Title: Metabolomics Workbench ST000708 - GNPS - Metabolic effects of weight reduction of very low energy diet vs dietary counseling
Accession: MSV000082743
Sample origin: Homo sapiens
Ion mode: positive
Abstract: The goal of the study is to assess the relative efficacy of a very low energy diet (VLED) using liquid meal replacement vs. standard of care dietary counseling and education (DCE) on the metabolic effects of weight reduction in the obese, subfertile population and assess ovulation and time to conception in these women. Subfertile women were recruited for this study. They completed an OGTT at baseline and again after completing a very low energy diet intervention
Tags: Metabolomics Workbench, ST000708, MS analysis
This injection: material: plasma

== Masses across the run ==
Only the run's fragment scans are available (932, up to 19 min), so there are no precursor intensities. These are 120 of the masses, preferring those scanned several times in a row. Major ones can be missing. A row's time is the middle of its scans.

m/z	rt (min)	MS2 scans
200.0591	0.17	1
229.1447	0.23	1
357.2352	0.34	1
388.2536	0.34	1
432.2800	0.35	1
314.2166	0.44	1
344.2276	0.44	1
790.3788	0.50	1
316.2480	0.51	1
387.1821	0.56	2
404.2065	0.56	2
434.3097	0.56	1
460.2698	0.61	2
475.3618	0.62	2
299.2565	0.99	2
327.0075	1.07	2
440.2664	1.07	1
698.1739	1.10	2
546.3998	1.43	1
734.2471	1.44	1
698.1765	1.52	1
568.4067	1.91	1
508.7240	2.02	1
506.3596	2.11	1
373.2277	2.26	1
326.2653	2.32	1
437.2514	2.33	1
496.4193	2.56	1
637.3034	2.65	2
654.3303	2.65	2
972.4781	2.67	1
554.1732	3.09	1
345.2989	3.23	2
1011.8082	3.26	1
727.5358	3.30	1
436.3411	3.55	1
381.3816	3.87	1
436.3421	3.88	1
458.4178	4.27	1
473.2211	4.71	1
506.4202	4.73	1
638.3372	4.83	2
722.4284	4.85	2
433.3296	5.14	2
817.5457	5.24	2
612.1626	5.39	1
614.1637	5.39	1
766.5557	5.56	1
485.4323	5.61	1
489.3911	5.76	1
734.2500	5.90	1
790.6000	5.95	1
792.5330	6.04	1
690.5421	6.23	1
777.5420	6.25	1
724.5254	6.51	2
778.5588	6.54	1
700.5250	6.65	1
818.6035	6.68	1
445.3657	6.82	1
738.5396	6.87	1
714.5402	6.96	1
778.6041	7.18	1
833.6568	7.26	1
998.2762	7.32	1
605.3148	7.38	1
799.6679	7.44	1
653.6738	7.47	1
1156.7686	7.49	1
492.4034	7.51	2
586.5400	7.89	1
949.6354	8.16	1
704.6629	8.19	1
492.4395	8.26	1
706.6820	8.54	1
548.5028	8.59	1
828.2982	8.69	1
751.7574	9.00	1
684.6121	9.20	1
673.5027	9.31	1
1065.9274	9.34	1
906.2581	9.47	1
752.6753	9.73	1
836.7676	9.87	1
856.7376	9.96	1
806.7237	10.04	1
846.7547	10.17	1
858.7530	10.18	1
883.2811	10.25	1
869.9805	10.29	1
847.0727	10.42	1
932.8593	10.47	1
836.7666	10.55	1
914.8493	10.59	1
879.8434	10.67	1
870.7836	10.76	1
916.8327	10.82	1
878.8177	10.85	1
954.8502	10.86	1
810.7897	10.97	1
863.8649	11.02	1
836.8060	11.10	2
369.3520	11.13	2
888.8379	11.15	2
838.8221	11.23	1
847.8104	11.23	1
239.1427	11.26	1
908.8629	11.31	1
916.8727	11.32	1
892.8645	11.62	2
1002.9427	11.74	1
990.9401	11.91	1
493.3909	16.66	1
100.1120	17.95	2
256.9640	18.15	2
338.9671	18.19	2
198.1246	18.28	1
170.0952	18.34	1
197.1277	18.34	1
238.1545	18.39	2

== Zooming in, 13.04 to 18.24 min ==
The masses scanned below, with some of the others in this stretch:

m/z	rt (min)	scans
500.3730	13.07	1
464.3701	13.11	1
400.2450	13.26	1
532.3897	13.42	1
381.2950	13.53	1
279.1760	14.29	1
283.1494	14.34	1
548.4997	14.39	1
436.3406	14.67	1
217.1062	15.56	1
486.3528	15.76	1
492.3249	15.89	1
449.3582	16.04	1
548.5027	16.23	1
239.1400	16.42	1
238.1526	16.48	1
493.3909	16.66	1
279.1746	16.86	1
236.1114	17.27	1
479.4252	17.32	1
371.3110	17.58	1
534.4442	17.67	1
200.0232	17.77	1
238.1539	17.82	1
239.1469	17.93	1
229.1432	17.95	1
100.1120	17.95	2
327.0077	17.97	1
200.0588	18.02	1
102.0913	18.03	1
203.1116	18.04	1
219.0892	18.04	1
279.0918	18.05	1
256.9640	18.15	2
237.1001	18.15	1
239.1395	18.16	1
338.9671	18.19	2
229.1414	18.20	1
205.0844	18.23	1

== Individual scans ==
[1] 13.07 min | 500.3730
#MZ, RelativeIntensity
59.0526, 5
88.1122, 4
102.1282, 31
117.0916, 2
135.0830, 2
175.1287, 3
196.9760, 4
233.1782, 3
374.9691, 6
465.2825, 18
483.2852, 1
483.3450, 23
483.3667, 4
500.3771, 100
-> Losses from the precursor: NH3 to 483.3450. Small ions: 117.0916 C6H13O2+, 102.1282 C6H16N+, 88.1122 C5H14N+. Formula: undetermined. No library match.

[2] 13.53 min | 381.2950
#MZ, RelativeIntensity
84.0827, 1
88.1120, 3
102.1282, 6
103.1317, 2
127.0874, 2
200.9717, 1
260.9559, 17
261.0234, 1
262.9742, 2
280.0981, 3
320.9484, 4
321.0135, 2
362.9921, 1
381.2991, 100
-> Small ions: 127.0874 C6H11N2O+, 102.1282 C6H16N+, 88.1120 C5H14N+. Formula: undetermined. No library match.

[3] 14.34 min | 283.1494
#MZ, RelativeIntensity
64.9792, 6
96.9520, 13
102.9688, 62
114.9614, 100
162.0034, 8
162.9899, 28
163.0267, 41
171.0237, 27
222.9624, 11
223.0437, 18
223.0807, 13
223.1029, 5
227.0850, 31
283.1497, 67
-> Best ion formula, uncertain: C12H28O3PS+.

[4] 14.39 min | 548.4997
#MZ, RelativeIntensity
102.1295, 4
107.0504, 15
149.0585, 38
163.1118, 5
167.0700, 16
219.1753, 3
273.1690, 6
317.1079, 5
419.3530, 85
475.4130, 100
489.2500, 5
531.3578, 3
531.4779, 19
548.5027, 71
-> [M+NH4]+ of C35H62O3; probably Irganox 1076, CCCCCCCCCCCCCCCCCCOC(=O)CCc1cc(C(C)(C)C)c(O)c(C(C)(C)C)c1 or a near isomer. Confidence 0.87.
Possible structures for C35H62O3 [M+NH4]+ (probability): 0.39 Irganox 1076, CCCCCCCCCCCCCCCCCCOC(=O)CCc1cc(C(C)(C)C)c(O)c(C(C)(C)C)c1; 0.03 octadecyl 3-(2,3-ditert-butyl-4-hydroxyphenyl)propanoate, CCCCCCCCCCCCCCCCCCOC(=O)CCc1ccc(O)c(C(C)(C)C)c1C(C)(C)C; 0.58 none of these
Peaks: m/z 163.1118 C11H15O+; m/z 167.0700 C9H11O3+; m/z 419.3530 C27H47O3+ (C8H19N lost); m/z 475.4130 C31H55O3+ (C4H11N lost); m/z 531.4779 C35H63O3+ (NH3 lost); m/z 548.5027 C35H66NO3+ precursor

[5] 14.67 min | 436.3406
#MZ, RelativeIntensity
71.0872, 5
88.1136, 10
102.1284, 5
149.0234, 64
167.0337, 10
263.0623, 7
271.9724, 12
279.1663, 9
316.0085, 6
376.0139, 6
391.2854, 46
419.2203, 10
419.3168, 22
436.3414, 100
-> Likely formula C26H42O4 ([M+NH4]+, ion C26H46NO4+). Confidence 0.82. Likely class: Benzene and substituted derivatives. A better scan would help confirm this.
Peaks: m/z 149.0234 C8H5O3+; m/z 167.0337 C8H7O4+; m/z 391.2854 C24H39O4+ (C2H7N lost); m/z 419.3168 C26H43O4+ (NH3 lost); m/z 436.3414 C26H46NO4+ precursor

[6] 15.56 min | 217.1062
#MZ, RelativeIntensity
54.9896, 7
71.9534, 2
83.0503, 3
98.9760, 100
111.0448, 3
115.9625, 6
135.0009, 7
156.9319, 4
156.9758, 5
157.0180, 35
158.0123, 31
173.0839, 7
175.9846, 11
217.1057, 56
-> Best ion formula, uncertain: C10H17O5+. This spectrum alone may not be enough to confirm it. Some main peaks are unassigned, so the spectrum may be mixed.

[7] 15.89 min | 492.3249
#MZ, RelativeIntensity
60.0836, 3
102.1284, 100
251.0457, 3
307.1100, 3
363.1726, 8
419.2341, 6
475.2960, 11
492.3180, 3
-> Candidate ion formulas, none certain: C28H47NO4P+, score 0.52; C27H46N3O3S+, score 0.46. If C28H47NO4P+: peaks explained: 475.2960 C28H44O4P+, 419.2341 C24H36O4P+, 363.1726 C20H28O4P+. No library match.

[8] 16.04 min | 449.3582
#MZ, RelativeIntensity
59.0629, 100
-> Composition C26H50NaO4+; not identified further. Another ion of the same compound would help confirm this.

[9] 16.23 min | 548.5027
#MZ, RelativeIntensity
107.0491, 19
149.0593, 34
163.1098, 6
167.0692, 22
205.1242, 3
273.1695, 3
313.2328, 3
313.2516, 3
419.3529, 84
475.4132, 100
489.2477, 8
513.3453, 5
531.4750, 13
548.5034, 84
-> [M+NH4]+ of C35H62O3; probably Irganox 1076, CCCCCCCCCCCCCCCCCCOC(=O)CCc1cc(C(C)(C)C)c(O)c(C(C)(C)C)c1 or a near isomer. Confidence 0.87.
Possible structures for C35H62O3 [M+NH4]+ (probability): 0.39 Irganox 1076, CCCCCCCCCCCCCCCCCCOC(=O)CCc1cc(C(C)(C)C)c(O)c(C(C)(C)C)c1; 0.03 octadecyl 3-(2,3-ditert-butyl-4-hydroxyphenyl)propanoate, CCCCCCCCCCCCCCCCCCOC(=O)CCc1ccc(O)c(C(C)(C)C)c1C(C)(C)C; 0.58 none of these
Peaks: m/z 107.0491 C7H7O+; m/z 149.0593 C9H9O2+; m/z 167.0692 C9H11O3+; m/z 419.3529 C27H47O3+ (C8H19N lost); m/z 475.4132 C31H55O3+ (C4H11N lost); m/z 531.4750 C35H63O3+ (NH3 lost); m/z 548.5034 C35H66NO3+ precursor

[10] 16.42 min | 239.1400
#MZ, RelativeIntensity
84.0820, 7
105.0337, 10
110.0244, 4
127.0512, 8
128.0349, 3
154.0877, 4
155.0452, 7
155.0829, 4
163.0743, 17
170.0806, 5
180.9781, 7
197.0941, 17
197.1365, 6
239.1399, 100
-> Losses from the precursor: C3H6 to 197.0941. Small ions: 128.0349 C5H6NO3+, 110.0244 C5H4NO2+. Formula: undetermined. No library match.

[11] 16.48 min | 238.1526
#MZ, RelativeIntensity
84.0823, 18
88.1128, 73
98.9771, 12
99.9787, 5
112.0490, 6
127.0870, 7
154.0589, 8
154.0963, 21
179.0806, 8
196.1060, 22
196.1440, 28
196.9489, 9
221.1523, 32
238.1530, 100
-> Losses from the precursor: C3H6 to 196.1060. Small ions: 127.0870 C6H11N2O+, 88.1128 C5H14N+. Formula: undetermined. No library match.

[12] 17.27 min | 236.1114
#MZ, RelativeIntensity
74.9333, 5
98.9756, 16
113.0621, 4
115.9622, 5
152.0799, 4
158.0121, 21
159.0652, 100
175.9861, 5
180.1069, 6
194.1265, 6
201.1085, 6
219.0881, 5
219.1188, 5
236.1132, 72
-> Candidate ion formulas, none certain: C9H18NO6+, score 0.10. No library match.

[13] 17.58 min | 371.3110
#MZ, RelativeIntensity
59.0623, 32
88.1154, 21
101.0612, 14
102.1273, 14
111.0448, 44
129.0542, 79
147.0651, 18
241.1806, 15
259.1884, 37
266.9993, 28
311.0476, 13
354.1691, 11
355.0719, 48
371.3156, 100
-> Small ions: 111.0448 C6H7O2+, 102.1273 C6H16N+. Formula: undetermined. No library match.

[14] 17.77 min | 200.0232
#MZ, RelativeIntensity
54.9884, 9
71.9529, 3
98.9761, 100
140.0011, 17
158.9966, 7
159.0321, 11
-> Reads as calcium adduct ion (CaC6H10NO4+). Confidence 0.80.

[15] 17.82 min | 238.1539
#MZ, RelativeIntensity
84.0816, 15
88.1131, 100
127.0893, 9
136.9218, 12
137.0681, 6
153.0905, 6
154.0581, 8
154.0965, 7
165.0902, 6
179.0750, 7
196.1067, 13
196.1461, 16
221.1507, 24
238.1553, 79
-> Losses from the precursor: C3H6 to 196.1067. Small ions: 154.0965 C7H12N3O+, 84.0816 C5H10N+. Commonly read as 84.0816 (lysine or pipecolate immonium), though other structures fit. Formula: undetermined. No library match.

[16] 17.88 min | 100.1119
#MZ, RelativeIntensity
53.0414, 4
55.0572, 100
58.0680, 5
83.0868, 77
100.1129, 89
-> Best ion formula, uncertain: C6H14N+. A better scan would help confirm this.

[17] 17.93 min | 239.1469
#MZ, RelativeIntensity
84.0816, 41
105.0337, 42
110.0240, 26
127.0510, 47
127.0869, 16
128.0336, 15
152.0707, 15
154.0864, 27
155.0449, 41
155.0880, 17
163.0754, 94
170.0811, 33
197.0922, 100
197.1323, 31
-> Small ions: 127.0869 C6H11N2O+, 84.0816 C5H10N+. Commonly read as 84.0816 (lysine or pipecolate immonium), though other structures fit. Formula: undetermined. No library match.

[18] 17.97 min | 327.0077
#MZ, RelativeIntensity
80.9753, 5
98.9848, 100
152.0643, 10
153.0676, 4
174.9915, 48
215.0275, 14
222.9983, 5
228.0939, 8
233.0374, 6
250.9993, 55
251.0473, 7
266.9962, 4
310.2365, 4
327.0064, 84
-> Likely formula C9H18Cl3O4P ([M+H]+, ion C9H19Cl3O4P+).

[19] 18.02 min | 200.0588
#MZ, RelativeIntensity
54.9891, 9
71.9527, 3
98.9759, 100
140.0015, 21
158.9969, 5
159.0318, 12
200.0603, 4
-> Reads as calcium adduct ion (CaC7H14NO3+). Confidence 0.58.

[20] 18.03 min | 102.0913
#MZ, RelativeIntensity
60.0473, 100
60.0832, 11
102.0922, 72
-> Best ion formula, uncertain: C5H12NO+.

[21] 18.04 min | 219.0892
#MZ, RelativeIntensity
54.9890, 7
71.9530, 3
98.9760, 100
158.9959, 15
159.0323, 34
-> Reads as metal adduct ion. Confidence 0.71.

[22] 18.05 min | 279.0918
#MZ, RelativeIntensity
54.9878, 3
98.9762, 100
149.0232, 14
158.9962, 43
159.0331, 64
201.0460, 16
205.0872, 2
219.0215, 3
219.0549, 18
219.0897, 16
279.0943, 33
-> Reads as metal adduct ion. Confidence 0.62.

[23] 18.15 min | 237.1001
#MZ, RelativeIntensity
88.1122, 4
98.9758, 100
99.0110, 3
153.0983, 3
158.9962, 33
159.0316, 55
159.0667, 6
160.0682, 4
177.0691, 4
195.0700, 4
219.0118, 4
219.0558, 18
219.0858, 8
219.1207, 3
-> Reads as metal adduct ion. Confidence 0.64.

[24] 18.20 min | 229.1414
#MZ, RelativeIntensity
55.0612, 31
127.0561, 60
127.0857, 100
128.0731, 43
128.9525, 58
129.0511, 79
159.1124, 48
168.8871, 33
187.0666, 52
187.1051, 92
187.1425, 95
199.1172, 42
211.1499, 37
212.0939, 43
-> Formula: undetermined. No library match.

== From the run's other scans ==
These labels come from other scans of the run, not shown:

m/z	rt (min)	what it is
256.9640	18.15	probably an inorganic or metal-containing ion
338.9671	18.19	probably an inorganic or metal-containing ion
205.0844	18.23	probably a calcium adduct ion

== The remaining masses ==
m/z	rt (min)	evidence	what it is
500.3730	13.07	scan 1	unassigned
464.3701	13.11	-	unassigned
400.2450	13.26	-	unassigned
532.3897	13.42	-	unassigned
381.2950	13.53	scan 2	unassigned
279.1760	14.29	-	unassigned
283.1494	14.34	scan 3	tentatively C12H28O3PS+
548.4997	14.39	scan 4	likely Irganox 1076 or an isomer, C35H62O3 [M+NH4]+, usually a lab contaminant
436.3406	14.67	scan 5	probably C26H42O4 [M+NH4]+
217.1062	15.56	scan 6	tentatively C10H17O5+ (the spectrum may be mixed)
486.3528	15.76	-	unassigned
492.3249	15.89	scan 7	unassigned
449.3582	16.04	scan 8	probably C26H50NaO4+
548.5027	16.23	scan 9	likely Irganox 1076 or an isomer, C35H62O3 [M+NH4]+, usually a lab contaminant
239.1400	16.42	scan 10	unassigned
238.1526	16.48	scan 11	unassigned
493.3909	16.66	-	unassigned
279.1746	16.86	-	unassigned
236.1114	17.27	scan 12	unassigned
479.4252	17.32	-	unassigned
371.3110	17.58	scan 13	unassigned
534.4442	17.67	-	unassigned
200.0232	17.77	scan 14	probably a calcium adduct ion
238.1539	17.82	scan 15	unassigned
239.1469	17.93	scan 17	unassigned
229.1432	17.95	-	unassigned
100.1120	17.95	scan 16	tentatively C6H14N+
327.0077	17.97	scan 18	probably C9H18Cl3O4P [M+H]+
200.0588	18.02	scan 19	probably a calcium adduct ion
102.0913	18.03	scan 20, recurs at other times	tentatively C5H12NO+ (perhaps background, or a peak's tail)
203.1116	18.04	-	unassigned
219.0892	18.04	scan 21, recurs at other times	probably a metal adduct ion (perhaps background, or a peak's tail)
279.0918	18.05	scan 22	probably a metal adduct ion
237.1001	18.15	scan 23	probably a metal adduct ion
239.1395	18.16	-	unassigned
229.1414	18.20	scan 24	unassigned